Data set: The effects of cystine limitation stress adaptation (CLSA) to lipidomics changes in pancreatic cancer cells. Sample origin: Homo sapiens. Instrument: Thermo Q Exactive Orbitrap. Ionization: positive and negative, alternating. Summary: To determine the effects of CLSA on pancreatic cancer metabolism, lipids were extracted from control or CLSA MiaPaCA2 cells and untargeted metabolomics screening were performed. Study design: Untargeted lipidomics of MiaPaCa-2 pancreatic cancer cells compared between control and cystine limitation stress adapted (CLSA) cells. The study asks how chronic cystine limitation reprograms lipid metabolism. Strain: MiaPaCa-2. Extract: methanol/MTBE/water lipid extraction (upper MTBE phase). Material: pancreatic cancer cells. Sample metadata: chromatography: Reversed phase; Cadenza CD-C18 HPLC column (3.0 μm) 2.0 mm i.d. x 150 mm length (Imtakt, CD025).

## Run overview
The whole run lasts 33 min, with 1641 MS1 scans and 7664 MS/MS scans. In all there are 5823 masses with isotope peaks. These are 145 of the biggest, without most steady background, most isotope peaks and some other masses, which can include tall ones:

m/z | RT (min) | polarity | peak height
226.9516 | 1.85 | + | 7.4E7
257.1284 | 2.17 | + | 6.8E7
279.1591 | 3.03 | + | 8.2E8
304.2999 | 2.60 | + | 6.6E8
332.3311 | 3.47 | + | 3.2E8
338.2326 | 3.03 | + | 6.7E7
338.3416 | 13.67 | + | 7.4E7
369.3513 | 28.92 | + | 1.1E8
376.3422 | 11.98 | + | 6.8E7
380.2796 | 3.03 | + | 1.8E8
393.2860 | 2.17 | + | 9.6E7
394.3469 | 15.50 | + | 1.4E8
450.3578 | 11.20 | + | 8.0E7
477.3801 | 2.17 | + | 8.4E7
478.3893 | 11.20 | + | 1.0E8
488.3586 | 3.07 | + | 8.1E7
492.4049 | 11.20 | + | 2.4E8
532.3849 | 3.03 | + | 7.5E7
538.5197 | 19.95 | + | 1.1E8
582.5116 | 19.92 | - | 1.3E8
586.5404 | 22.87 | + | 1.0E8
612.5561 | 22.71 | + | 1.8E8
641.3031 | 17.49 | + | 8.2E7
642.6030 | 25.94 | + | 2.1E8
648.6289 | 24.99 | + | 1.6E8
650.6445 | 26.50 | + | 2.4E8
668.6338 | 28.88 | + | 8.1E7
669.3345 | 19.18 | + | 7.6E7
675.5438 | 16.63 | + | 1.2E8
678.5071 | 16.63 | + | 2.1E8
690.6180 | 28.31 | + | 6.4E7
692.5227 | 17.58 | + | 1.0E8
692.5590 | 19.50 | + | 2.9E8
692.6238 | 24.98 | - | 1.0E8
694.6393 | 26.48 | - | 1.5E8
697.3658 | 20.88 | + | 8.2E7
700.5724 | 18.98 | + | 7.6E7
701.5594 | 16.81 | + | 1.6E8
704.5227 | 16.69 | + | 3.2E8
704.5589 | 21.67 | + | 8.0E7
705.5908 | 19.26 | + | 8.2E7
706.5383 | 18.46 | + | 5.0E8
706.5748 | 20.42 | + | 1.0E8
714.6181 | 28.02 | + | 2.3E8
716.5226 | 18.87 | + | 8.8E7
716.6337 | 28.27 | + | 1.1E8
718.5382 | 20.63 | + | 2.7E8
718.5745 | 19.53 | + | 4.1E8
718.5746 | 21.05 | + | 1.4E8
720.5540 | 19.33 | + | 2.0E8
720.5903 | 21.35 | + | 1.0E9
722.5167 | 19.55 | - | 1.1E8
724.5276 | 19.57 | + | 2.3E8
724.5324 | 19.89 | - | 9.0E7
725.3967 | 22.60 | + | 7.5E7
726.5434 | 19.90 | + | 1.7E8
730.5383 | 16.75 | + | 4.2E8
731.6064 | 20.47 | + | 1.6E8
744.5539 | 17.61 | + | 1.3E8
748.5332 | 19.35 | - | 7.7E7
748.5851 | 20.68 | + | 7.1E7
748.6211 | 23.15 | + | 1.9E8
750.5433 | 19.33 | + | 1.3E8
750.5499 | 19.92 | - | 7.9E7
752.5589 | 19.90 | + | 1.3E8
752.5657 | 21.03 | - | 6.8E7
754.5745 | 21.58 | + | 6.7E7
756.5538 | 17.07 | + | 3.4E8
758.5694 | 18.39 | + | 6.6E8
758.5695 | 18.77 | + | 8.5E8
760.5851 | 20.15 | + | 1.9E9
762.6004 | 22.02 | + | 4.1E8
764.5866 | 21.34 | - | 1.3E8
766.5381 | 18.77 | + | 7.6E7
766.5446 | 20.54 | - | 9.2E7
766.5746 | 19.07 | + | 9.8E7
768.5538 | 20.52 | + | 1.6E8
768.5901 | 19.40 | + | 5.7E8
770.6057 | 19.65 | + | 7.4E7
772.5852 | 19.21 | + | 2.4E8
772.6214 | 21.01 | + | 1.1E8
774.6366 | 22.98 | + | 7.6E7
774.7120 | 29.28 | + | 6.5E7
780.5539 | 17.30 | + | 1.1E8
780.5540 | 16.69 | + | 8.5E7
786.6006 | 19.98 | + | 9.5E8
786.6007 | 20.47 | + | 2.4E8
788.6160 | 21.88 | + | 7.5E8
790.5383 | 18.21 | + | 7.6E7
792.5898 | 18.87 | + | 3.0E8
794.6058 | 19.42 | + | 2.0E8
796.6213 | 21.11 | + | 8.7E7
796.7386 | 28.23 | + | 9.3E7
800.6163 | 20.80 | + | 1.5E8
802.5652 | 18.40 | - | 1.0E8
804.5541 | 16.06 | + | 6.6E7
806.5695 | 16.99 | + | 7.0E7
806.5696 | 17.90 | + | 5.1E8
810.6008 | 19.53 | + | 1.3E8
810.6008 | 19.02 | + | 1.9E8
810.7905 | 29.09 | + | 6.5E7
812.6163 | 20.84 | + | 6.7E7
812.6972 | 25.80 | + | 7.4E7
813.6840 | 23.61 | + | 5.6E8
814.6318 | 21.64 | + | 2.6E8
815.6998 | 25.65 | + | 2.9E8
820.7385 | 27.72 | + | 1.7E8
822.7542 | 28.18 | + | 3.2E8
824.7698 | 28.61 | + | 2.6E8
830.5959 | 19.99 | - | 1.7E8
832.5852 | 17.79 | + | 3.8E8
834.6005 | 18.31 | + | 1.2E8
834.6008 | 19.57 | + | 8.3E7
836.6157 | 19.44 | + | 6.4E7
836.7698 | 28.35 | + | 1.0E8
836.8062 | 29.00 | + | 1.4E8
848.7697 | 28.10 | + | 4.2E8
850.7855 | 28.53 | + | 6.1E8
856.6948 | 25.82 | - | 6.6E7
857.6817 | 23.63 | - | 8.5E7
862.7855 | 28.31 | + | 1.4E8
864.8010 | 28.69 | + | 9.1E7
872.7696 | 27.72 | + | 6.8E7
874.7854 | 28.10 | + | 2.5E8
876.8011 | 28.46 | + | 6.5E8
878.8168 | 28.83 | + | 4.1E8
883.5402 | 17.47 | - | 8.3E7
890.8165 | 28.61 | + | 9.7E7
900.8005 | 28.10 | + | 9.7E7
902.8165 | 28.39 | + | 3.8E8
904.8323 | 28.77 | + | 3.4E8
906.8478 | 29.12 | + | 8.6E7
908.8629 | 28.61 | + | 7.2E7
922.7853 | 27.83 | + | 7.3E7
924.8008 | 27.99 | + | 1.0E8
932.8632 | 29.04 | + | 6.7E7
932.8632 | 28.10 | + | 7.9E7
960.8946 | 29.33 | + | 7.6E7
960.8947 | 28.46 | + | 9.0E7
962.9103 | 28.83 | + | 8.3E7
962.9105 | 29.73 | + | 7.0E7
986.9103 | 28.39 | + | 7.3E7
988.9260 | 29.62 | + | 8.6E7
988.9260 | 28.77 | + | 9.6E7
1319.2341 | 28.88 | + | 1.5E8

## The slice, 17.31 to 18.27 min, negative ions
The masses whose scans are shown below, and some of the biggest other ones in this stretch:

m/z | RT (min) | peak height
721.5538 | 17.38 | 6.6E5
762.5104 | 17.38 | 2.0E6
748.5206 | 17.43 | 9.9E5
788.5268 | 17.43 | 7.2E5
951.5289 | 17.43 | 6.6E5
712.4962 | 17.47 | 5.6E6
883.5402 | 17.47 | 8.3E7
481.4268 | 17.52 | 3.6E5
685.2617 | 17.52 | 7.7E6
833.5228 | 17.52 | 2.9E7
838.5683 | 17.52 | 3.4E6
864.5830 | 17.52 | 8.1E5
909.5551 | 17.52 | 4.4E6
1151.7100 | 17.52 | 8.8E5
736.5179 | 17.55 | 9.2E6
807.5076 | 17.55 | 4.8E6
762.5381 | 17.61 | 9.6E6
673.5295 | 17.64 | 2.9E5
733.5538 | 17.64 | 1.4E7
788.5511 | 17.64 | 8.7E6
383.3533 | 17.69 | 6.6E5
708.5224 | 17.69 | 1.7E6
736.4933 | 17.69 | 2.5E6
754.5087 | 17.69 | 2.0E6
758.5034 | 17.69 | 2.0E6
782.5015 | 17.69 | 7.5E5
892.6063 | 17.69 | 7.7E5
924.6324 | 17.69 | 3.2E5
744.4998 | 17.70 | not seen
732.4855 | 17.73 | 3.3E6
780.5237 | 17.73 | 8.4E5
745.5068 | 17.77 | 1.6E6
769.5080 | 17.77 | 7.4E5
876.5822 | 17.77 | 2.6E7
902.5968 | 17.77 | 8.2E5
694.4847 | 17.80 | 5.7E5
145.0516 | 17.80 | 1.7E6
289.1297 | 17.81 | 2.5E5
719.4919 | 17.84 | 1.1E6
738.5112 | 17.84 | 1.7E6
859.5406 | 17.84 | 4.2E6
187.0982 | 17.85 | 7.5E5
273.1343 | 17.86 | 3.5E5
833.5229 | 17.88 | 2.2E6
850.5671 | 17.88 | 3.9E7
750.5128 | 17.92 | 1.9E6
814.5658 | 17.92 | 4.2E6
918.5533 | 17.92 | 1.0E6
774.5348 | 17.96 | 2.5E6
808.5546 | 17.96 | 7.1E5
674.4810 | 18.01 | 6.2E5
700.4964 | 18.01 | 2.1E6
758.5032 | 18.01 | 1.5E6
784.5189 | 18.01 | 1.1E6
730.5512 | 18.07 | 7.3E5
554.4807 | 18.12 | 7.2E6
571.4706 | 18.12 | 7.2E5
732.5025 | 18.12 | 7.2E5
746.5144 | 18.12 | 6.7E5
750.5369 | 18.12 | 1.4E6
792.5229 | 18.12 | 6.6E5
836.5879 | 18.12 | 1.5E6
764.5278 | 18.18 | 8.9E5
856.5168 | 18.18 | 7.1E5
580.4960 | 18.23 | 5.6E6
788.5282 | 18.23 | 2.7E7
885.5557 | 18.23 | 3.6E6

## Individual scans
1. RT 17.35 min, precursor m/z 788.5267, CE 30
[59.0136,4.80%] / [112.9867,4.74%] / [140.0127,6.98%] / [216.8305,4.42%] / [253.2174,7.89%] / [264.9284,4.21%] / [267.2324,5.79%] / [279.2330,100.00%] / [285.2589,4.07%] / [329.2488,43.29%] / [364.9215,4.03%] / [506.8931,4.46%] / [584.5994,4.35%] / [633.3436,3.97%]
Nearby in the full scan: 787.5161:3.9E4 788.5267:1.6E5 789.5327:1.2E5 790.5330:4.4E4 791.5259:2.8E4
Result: Level 3: PE 18:2_22:5 | C45H76NO8P | [M-H]-.
Annotated peaks:
59.0136 C2H3O2-
140.0127 C2H7NO4P-
253.2174 C16H29O2-
267.2324 C17H31O2-
279.2330 C18H31O2-
285.2589 C21H33-
329.2488 C22H33O2-

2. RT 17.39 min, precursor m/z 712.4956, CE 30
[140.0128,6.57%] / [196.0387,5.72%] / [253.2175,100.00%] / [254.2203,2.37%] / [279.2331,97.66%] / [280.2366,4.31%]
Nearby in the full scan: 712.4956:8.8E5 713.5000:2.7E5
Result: PE 16:1_18:2, C39H72NO8P, [M-H]-; phosphatidylethanolamine by its class-specific fragments.
Annotated peaks:
140.0128 C2H7NO4P-
196.0387 C5H11NO5P-
253.2175 C16H29O2-
279.2331 C18H31O2-

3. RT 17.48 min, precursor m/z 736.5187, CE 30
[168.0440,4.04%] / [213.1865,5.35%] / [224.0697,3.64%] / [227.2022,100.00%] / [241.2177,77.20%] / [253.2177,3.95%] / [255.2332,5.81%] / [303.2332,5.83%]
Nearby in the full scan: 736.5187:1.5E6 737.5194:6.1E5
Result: Likely formula C37H74NO8P ([M+HCOO]-, ion C38H75NO10P-).
Annotated peaks:
168.0440 C4H11NO4P-
213.1865 C13H25O2-
227.2022 C14H27O2-
241.2177 C15H29O2-
255.2332 C16H31O2-
303.2332 C20H31O2-

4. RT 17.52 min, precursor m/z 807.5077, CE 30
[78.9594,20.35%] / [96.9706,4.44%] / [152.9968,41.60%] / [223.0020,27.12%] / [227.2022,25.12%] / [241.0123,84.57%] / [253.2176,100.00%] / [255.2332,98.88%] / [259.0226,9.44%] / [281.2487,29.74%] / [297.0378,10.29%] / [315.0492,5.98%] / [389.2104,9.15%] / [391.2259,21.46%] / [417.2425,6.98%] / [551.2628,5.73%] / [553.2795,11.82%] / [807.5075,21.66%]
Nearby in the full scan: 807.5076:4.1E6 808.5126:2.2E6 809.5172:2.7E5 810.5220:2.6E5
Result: Lipid: PI 16:0_16:1 (C41H77O13P, [M-H]-). Double-bond positions are not determined.
Annotated peaks:
78.9594 O3P-
96.9706 H2O4P-
152.9968 C3H6O5P-
223.0020 C6H8O7P-
227.2022 C14H27O2-
241.0123 C6H10O8P-
253.2176 C16H29O2-
255.2332 C16H31O2-
259.0226 C6H12O9P-
281.2487 C18H33O2-
297.0378 C9H14O9P-
315.0492 C9H16O10P-
389.2104 C19H34O6P-
391.2259 C19H36O6P-
551.2628 C25H44O11P-
553.2795 C25H46O11P-
807.5075 C41H76O13P- (precursor)

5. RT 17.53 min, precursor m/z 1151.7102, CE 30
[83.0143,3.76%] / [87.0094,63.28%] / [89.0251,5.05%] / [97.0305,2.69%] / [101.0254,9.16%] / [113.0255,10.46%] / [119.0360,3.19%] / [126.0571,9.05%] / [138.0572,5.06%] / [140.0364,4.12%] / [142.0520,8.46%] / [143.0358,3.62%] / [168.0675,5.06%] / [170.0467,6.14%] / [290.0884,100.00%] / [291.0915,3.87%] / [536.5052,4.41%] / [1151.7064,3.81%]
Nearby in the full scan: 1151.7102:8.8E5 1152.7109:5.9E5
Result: Likely formula C57H104N2O21 ([M-H]-, ion C57H103N2O21-). Class: Sphingolipids.
Annotated peaks:
87.0094 C3H3O3-
89.0251 C3H5O3-
101.0254 C4H5O3-
113.0255 C5H5O3-
126.0571 C6H8NO2-
140.0364 C6H6NO3-
142.0520 C6H8NO3-
168.0675 C8H10NO3-
170.0467 C7H8NO4-
290.0884 C11H16NO8-
1151.7064 C57H103N2O21- (precursor)

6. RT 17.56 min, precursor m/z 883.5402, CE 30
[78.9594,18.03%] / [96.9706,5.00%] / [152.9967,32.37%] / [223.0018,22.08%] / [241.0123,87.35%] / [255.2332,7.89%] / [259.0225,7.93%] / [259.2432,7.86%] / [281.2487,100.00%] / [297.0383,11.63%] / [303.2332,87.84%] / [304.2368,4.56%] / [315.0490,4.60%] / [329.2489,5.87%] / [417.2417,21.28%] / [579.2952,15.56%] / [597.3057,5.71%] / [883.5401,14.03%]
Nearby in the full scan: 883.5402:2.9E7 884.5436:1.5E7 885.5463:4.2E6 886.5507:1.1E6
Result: Likely formula C47H81O13P ([M-H]-, ion C47H80O13P-). Class: Glycerophospholipids.
Annotated peaks:
78.9594 O3P-
96.9706 H2O4P-
152.9967 C3H6O5P-
223.0018 C6H8O7P-
241.0123 C6H10O8P-
255.2332 C16H31O2-
259.0225 C6H12O9P-
259.2432 C19H31-
281.2487 C18H33O2-
297.0383 C9H14O9P-
303.2332 C20H31O2-
315.0490 C9H16O10P-
329.2489 C22H33O2-
417.2417 C21H38O6P-
579.2952 C27H48O11P-
597.3057 C27H50O12P-
883.5401 C47H80O13P- (precursor)

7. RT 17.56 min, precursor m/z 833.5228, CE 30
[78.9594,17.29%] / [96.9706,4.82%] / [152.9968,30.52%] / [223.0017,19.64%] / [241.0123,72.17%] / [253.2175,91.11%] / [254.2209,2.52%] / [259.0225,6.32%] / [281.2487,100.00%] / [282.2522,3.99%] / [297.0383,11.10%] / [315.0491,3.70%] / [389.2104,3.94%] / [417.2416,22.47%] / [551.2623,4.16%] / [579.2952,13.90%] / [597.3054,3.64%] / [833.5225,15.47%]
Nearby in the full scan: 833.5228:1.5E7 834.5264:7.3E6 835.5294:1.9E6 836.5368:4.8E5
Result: The fragments point to phosphatidylinositol: PI 16:1_18:1, C43H79O13P, [M-H]-.
Annotated peaks:
78.9594 O3P-
96.9706 H2O4P-
152.9968 C3H6O5P-
223.0017 C6H8O7P-
241.0123 C6H10O8P-
253.2175 C16H29O2-
259.0225 C6H12O9P-
281.2487 C18H33O2-
297.0383 C9H14O9P-
417.2416 C21H38O6P-
551.2623 C25H44O11P-
579.2952 C27H48O11P-
833.5225 C43H78O13P- (precursor)

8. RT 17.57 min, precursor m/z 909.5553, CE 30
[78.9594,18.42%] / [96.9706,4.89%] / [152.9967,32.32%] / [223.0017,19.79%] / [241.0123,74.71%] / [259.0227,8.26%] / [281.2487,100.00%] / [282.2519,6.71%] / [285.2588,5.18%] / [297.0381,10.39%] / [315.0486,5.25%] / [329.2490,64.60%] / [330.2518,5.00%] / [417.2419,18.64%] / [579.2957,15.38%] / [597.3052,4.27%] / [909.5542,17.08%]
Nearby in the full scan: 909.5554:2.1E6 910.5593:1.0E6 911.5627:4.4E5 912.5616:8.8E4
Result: Level 3: PI 18:1_22:5 | C49H83O13P | [M-H]-.
Annotated peaks:
78.9594 O3P-
96.9706 H2O4P-
152.9967 C3H6O5P-
223.0017 C6H8O7P-
241.0123 C6H10O8P-
259.0227 C6H12O9P-
281.2487 C18H33O2-
285.2588 C21H33-
297.0381 C9H14O9P-
315.0486 C9H16O10P-
329.2490 C22H33O2-
579.2957 C27H48O11P-
597.3052 C27H50O12P-
909.5542 C49H82O13P- (precursor)

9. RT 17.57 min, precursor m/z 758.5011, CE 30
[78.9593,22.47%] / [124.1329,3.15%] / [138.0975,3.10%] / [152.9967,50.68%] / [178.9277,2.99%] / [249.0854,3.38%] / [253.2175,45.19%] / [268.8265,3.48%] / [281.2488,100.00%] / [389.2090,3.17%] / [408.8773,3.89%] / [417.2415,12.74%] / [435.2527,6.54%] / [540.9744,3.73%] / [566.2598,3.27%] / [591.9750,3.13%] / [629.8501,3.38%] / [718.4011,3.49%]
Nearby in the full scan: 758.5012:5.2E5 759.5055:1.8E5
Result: The ion is C40H73NO10P-. Class: Glycerophospholipids.
Annotated peaks:
78.9593 O3P-
152.9967 C3H6O5P-
253.2175 C16H29O2-
281.2488 C18H33O2-
417.2415 C21H38O6P-
435.2527 C21H40O7P-

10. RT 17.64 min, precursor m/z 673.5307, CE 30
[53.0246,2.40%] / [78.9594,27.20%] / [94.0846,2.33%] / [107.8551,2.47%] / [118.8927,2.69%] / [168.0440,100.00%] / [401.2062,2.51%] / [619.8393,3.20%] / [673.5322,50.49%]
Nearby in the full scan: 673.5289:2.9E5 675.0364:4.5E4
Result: Probably SM 32:1;O2, C37H75N2O6P, as [M-H]-.
Annotated peaks:
78.9594 O3P-
168.0440 C4H11NO4P-
673.5322 C37H74N2O6P- (precursor)

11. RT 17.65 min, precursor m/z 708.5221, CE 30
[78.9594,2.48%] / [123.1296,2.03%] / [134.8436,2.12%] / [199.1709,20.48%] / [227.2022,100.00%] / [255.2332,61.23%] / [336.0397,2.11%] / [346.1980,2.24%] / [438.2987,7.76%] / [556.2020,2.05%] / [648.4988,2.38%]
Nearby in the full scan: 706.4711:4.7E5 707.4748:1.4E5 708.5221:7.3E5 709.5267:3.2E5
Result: Tentatively the lipid PC O-28:0 (C36H74NO7P, [M+HCOO]-).
Annotated peaks:
199.1709 C12H23O2-
227.2022 C14H27O2-
255.2332 C16H31O2-
438.2987 C21H45NO6P-

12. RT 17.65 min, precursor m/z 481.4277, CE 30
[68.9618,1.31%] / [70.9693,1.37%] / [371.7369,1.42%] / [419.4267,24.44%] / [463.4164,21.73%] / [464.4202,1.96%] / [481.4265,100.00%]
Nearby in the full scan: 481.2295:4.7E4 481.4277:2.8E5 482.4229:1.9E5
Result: Likely formula C30H58O4 ([M-H]-, ion C30H57O4-).
Annotated peaks:
419.4267 C29H55O- (CH2O3 lost)
463.4164 C30H55O3- (H2O lost)
481.4265 C30H57O4- (precursor)

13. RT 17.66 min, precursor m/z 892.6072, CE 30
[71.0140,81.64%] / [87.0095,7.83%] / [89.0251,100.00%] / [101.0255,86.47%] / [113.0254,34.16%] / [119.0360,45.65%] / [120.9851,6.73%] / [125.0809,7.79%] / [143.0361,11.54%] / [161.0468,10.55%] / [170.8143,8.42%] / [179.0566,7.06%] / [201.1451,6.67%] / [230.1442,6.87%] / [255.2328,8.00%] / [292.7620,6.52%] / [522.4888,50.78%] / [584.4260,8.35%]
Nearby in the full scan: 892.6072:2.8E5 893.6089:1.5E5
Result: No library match. Formula: undetermined. Low-mass fragments fit 89.0251 C3H5O3-, 87.0095 C3H3O3-, 71.0140 C3H3O2-.

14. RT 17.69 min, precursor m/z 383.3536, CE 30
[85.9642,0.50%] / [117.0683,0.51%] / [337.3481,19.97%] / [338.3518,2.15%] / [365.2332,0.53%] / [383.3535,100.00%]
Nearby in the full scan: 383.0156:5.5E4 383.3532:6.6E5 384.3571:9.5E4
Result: The ion is C24H47O3-.
Annotated peaks:
337.3481 C23H45O- (CH2O2 lost)
383.3535 C24H47O3- (precursor)

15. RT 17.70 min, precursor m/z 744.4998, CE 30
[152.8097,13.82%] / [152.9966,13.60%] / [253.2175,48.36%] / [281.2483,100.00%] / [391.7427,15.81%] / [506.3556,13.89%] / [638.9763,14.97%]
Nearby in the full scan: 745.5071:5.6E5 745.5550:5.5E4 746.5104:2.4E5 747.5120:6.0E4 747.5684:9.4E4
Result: Best ion formula, uncertain: C37H76ClNO9P-. Another ion of the same compound would help confirm this.
Annotated peaks:
253.2175 C16H29O2-
281.2483 C18H33O2-
506.3556 C27H54ClNO3P-

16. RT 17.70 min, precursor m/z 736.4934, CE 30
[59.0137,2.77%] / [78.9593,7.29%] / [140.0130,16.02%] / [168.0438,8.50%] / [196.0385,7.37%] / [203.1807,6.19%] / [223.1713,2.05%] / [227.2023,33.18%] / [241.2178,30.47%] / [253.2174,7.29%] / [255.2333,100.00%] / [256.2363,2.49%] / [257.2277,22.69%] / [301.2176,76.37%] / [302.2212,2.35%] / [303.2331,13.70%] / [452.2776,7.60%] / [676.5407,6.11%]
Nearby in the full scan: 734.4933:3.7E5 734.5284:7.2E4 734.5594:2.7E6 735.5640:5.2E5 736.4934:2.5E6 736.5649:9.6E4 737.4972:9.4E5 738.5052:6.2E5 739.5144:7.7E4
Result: Level 3: PE 16:0_20:5 | C41H72NO8P | [M-H]-.
Annotated peaks:
78.9593 O3P-
168.0438 C4H11NO4P-
196.0385 C5H11NO5P-
203.1807 C15H23-
227.2023 C14H27O2-
241.2178 C15H29O2-
253.2174 C16H29O2-
255.2333 C16H31O2-
257.2277 C19H29-
301.2176 C20H29O2-
303.2331 C20H31O2-
452.2776 C21H43NO7P-

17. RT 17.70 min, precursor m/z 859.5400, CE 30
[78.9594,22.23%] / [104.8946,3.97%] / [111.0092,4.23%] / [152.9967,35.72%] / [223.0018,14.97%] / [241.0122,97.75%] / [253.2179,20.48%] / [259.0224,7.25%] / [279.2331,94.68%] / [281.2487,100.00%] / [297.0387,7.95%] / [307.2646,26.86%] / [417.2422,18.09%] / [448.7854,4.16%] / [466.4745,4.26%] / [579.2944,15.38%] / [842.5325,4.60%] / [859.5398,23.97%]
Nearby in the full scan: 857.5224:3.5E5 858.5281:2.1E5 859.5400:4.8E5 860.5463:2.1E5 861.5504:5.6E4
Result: Likely formula C45H81O13P ([M-H]-, ion C45H80O13P-).
Annotated peaks:
78.9594 O3P-
111.0092 C5H3O3-
152.9967 C3H6O5P-
223.0018 C6H8O7P-
241.0122 C6H10O8P-
253.2179 C16H29O2-
259.0224 C6H12O9P-
279.2331 C18H31O2-
281.2487 C18H33O2-
297.0387 C9H14O9P-
307.2646 C20H35O2-
579.2944 C27H48O11P-
859.5398 C45H80O13P- (precursor)

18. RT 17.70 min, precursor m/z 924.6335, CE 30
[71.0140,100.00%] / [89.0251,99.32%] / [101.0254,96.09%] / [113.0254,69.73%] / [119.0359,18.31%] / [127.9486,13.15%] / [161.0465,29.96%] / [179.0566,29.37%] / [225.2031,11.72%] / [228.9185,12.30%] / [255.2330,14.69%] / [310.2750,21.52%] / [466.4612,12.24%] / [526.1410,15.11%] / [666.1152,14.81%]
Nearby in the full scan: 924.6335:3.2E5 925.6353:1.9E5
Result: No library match. Formula: undetermined. Low-mass fragments fit 89.0251 C3H5O3-, 71.0140 C3H3O2-.

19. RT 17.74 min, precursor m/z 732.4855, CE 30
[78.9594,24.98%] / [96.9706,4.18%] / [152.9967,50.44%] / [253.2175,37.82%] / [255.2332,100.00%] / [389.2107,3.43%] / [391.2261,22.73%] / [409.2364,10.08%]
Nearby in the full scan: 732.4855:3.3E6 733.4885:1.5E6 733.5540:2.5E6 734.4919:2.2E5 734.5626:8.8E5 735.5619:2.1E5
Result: Tentatively the lipid PS 32:1 (C38H72NO10P, [M-H]-).
Annotated peaks:
78.9594 O3P-
96.9706 H2O4P-
152.9967 C3H6O5P-
253.2175 C16H29O2-
255.2332 C16H31O2-
391.2261 C19H36O6P-
409.2364 C19H38O7P-

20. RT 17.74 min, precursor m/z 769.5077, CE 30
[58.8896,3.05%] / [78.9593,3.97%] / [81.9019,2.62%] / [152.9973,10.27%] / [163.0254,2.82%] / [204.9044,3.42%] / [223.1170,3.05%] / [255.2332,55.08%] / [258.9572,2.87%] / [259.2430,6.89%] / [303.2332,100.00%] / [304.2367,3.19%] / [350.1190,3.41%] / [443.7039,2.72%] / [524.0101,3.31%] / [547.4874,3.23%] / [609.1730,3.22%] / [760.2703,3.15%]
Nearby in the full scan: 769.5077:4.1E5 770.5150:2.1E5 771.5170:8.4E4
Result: Likely formula C42H75O10P ([M-H]-, ion C42H74O10P-). Class: Glycerophospholipids.
Annotated peaks:
255.2332 C16H31O2-
259.2430 C19H31-
303.2332 C20H31O2-

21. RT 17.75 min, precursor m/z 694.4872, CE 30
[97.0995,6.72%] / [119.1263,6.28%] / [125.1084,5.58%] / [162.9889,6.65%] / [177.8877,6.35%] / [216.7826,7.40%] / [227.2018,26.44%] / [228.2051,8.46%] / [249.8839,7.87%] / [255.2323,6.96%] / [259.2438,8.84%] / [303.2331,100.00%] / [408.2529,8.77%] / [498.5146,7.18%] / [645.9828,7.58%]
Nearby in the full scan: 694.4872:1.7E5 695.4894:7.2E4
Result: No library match. Candidate ion formulas, none certain: C39H68NO9-, score 0.19. Low-mass fragments fit 125.1084 C7H13N2-.

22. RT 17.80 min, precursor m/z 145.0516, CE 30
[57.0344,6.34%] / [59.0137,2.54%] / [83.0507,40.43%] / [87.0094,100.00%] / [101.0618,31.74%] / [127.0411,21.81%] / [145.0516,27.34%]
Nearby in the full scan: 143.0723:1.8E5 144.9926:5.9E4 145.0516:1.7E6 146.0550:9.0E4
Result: Best ion formula, uncertain: C6H9O4-.
Annotated peaks:
57.0344 C3H5O- (C3H4O3 lost)
83.0507 C5H7O- (CH2O3 lost)
87.0094 C3H3O3- (C3H6O lost)
101.0618 C5H9O2- (CO2 lost)
127.0411 C6H7O3- (H2O lost)
145.0516 C6H9O4- (precursor)

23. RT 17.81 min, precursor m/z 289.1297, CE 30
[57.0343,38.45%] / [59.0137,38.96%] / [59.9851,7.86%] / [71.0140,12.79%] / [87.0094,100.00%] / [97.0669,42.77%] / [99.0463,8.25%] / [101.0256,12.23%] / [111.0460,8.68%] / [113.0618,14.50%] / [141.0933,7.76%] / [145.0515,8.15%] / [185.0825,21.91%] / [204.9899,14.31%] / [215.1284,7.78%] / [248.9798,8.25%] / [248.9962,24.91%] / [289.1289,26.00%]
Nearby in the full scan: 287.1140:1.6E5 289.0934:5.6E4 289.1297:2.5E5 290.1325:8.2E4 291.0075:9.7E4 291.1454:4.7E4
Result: Best ion formula, uncertain: C13H21O7-.
Annotated peaks:
57.0343 C3H5O-
59.0137 C2H3O2-
71.0140 C3H3O2-
87.0094 C3H3O3-
97.0669 C6H9O- (C7H12O6 lost)
111.0460 C6H7O2- (C7H14O5 lost)
113.0618 C6H9O2- (C7H12O5 lost)
145.0515 C6H9O4- (C7H12O3 lost)
185.0825 C9H13O4- (C4H8O3 lost)
215.1284 C11H19O4- (C2H2O3 lost)
289.1289 C13H21O7- (precursor)

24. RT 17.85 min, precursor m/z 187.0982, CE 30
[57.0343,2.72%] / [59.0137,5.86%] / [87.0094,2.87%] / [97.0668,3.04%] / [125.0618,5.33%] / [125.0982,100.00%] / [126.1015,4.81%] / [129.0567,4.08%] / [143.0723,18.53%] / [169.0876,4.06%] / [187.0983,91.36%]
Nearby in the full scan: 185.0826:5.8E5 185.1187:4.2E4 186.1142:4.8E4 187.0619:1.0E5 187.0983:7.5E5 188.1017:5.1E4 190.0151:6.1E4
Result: Best ion formula, uncertain: C9H15O4-. The call may need more than this one scan.
Annotated peaks:
59.0137 C2H3O2- (C7H12O2 lost)
125.0618 C7H9O2- (C2H6O2 lost)
125.0982 C8H13O- (CH2O3 lost)
129.0567 C6H9O3- (C3H6O lost)
143.0723 C7H11O3- (C2H4O lost)
169.0876 C9H13O3- (H2O lost)
187.0983 C9H15O4- (precursor)

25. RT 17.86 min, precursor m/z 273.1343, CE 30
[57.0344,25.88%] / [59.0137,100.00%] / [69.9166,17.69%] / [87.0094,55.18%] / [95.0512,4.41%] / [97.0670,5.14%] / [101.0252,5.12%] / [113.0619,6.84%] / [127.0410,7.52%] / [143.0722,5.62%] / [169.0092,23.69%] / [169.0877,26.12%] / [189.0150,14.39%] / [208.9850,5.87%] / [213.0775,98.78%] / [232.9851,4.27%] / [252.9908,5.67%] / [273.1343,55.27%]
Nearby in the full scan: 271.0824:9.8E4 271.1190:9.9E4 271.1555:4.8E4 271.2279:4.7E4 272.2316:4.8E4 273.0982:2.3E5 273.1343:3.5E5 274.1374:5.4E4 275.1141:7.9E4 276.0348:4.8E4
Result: The ion is C13H21O6-.
Annotated peaks:
57.0344 C3H5O-
59.0137 C2H3O2-
87.0094 C3H3O3- (C10H18O3 lost)
95.0512 C6H7O- (C7H14O5 lost)
97.0670 C6H9O- (C7H12O5 lost)
101.0252 C4H5O3- (C9H16O3 lost)
113.0619 C6H9O2- (C7H12O4 lost)
127.0410 C6H7O3- (C7H14O3 lost)
143.0722 C7H11O3- (C6H10O3 lost)
169.0877 C9H13O3- (C4H8O3 lost)
213.0775 C10H13O5- (C3H8O lost)
273.1343 C13H21O6- (precursor)

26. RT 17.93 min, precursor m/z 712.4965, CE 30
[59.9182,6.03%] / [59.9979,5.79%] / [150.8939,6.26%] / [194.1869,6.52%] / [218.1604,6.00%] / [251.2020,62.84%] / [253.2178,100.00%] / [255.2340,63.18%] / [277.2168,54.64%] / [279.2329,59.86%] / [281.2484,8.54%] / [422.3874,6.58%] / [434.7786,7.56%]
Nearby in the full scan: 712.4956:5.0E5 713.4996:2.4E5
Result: Likely formula C39H72NO8P ([M-H]-, ion C39H71NO8P-). Class: Glycerophospholipids.
Annotated peaks:
251.2020 C16H27O2-
253.2178 C16H29O2-
255.2340 C16H31O2-
277.2168 C18H29O2-
279.2329 C18H31O2-
281.2484 C18H33O2-

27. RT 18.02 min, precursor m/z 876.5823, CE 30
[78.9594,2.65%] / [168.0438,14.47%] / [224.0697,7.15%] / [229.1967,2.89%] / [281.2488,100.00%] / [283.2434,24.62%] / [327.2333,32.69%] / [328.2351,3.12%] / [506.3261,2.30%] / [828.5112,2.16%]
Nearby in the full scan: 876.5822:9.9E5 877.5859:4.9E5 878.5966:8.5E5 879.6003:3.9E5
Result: Likely formula C48H82NO8P ([M+HCOO]-, ion C49H83NO10P-).
Annotated peaks:
168.0438 C4H11NO4P-
224.0697 C7H15NO5P-
281.2488 C18H33O2-
283.2434 C21H31-
327.2333 C22H31O2-

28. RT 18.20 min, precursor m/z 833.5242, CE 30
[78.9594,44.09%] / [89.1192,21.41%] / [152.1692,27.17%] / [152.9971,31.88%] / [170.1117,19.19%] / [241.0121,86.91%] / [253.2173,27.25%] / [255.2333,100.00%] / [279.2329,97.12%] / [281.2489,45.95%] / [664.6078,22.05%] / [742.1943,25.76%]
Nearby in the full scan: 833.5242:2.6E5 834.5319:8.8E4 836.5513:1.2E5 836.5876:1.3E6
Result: The ion is C43H78O13P-. Class: Glycerophospholipids.
Annotated peaks:
78.9594 O3P-
241.0121 C6H10O8P-
253.2173 C16H29O2-
255.2333 C16H31O2-
279.2329 C18H31O2-
281.2489 C18H33O2-

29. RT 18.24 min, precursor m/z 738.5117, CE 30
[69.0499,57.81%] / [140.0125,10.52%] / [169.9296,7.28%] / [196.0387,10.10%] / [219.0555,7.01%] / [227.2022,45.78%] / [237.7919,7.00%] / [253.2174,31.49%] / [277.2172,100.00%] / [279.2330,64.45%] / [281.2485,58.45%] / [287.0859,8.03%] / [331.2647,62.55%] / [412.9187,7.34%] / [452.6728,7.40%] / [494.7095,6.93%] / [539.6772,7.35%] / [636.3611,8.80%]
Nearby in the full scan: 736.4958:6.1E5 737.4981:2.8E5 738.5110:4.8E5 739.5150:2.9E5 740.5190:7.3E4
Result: Lipid: PE 36:4 (C41H74NO8P, [M-H]-).
Annotated peaks:
140.0125 C2H7NO4P-
196.0387 C5H11NO5P-
227.2022 C14H27O2-
253.2174 C16H29O2-
277.2172 C18H29O2-
279.2330 C18H31O2-
281.2485 C18H33O2-
331.2647 C22H35O2-

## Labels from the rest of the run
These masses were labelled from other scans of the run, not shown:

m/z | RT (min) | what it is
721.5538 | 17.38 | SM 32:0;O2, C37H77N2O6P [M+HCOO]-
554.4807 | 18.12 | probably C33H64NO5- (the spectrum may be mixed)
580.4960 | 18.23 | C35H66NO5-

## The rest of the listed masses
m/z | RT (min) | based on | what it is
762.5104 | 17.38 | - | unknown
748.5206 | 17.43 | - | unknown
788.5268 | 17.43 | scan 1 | PE 18:2_22:5, C45H76NO8P [M-H]-
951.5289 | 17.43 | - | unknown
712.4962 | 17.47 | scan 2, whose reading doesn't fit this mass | unknown
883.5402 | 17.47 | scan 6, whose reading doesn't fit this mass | unknown
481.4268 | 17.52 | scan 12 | probably C30H58O4 [M-H]-
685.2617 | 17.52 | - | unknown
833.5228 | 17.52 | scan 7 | PI 16:1_18:1, C43H79O13P [M-H]-
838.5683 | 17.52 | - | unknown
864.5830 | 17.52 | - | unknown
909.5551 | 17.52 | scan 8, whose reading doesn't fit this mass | unknown
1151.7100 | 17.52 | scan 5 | probably C57H104N2O21 [M-H]-
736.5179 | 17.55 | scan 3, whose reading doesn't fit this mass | unknown
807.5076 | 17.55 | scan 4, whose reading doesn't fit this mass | unknown
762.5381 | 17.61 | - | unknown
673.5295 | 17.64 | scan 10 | likely SM 32:1;O2, C37H75N2O6P [M-H]-
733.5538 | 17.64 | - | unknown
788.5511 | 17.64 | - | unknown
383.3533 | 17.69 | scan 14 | C24H47O3-
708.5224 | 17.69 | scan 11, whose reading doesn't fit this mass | unknown
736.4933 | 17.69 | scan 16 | PE 16:0_20:5, C41H72NO8P [M-H]-
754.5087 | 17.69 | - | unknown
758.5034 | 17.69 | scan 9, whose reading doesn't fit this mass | unknown
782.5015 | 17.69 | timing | probably [M+HCOO]- of the molecule that gives 736.4933 (PE 16:0_20:5)
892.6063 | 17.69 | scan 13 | unknown
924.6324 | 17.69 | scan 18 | unknown
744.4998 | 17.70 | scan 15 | tentatively C37H76ClNO9P- (not in the survey scan, so doubtful)
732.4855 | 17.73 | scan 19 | tentatively PS 32:1, C38H72NO10P [M-H]-
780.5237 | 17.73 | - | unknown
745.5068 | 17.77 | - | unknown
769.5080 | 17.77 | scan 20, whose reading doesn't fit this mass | unknown
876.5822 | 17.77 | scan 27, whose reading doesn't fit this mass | unknown
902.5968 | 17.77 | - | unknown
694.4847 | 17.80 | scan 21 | unknown
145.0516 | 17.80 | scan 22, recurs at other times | tentatively C6H9O4- (perhaps background, or a peak's tail)
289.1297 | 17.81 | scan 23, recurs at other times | tentatively C13H21O7- (perhaps background, or a peak's tail)
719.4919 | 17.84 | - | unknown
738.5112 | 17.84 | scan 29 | PE 36:4, C41H74NO8P [M-H]-
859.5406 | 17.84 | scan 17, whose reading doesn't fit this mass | unknown
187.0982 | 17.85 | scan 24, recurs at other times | tentatively C9H15O4- (perhaps background, or a peak's tail)
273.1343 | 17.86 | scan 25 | C13H21O6-
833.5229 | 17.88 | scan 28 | C43H78O13P-
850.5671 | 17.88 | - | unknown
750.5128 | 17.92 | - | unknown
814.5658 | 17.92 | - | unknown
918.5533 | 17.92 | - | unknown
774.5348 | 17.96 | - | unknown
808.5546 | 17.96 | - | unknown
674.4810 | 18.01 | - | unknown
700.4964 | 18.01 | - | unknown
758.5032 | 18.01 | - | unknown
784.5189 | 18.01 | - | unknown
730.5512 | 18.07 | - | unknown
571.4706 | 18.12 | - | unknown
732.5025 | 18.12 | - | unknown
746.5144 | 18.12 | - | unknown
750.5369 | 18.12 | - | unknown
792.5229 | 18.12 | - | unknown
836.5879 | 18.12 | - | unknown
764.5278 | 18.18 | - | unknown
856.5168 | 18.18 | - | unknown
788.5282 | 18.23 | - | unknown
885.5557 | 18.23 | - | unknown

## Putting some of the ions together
- At 17.69 min, 2 masses probably come from one molecule, PE 16:0_20:5 (C41H72NO8P): 736.4933 [M-H]- and 782.5015 [M+HCOO]-.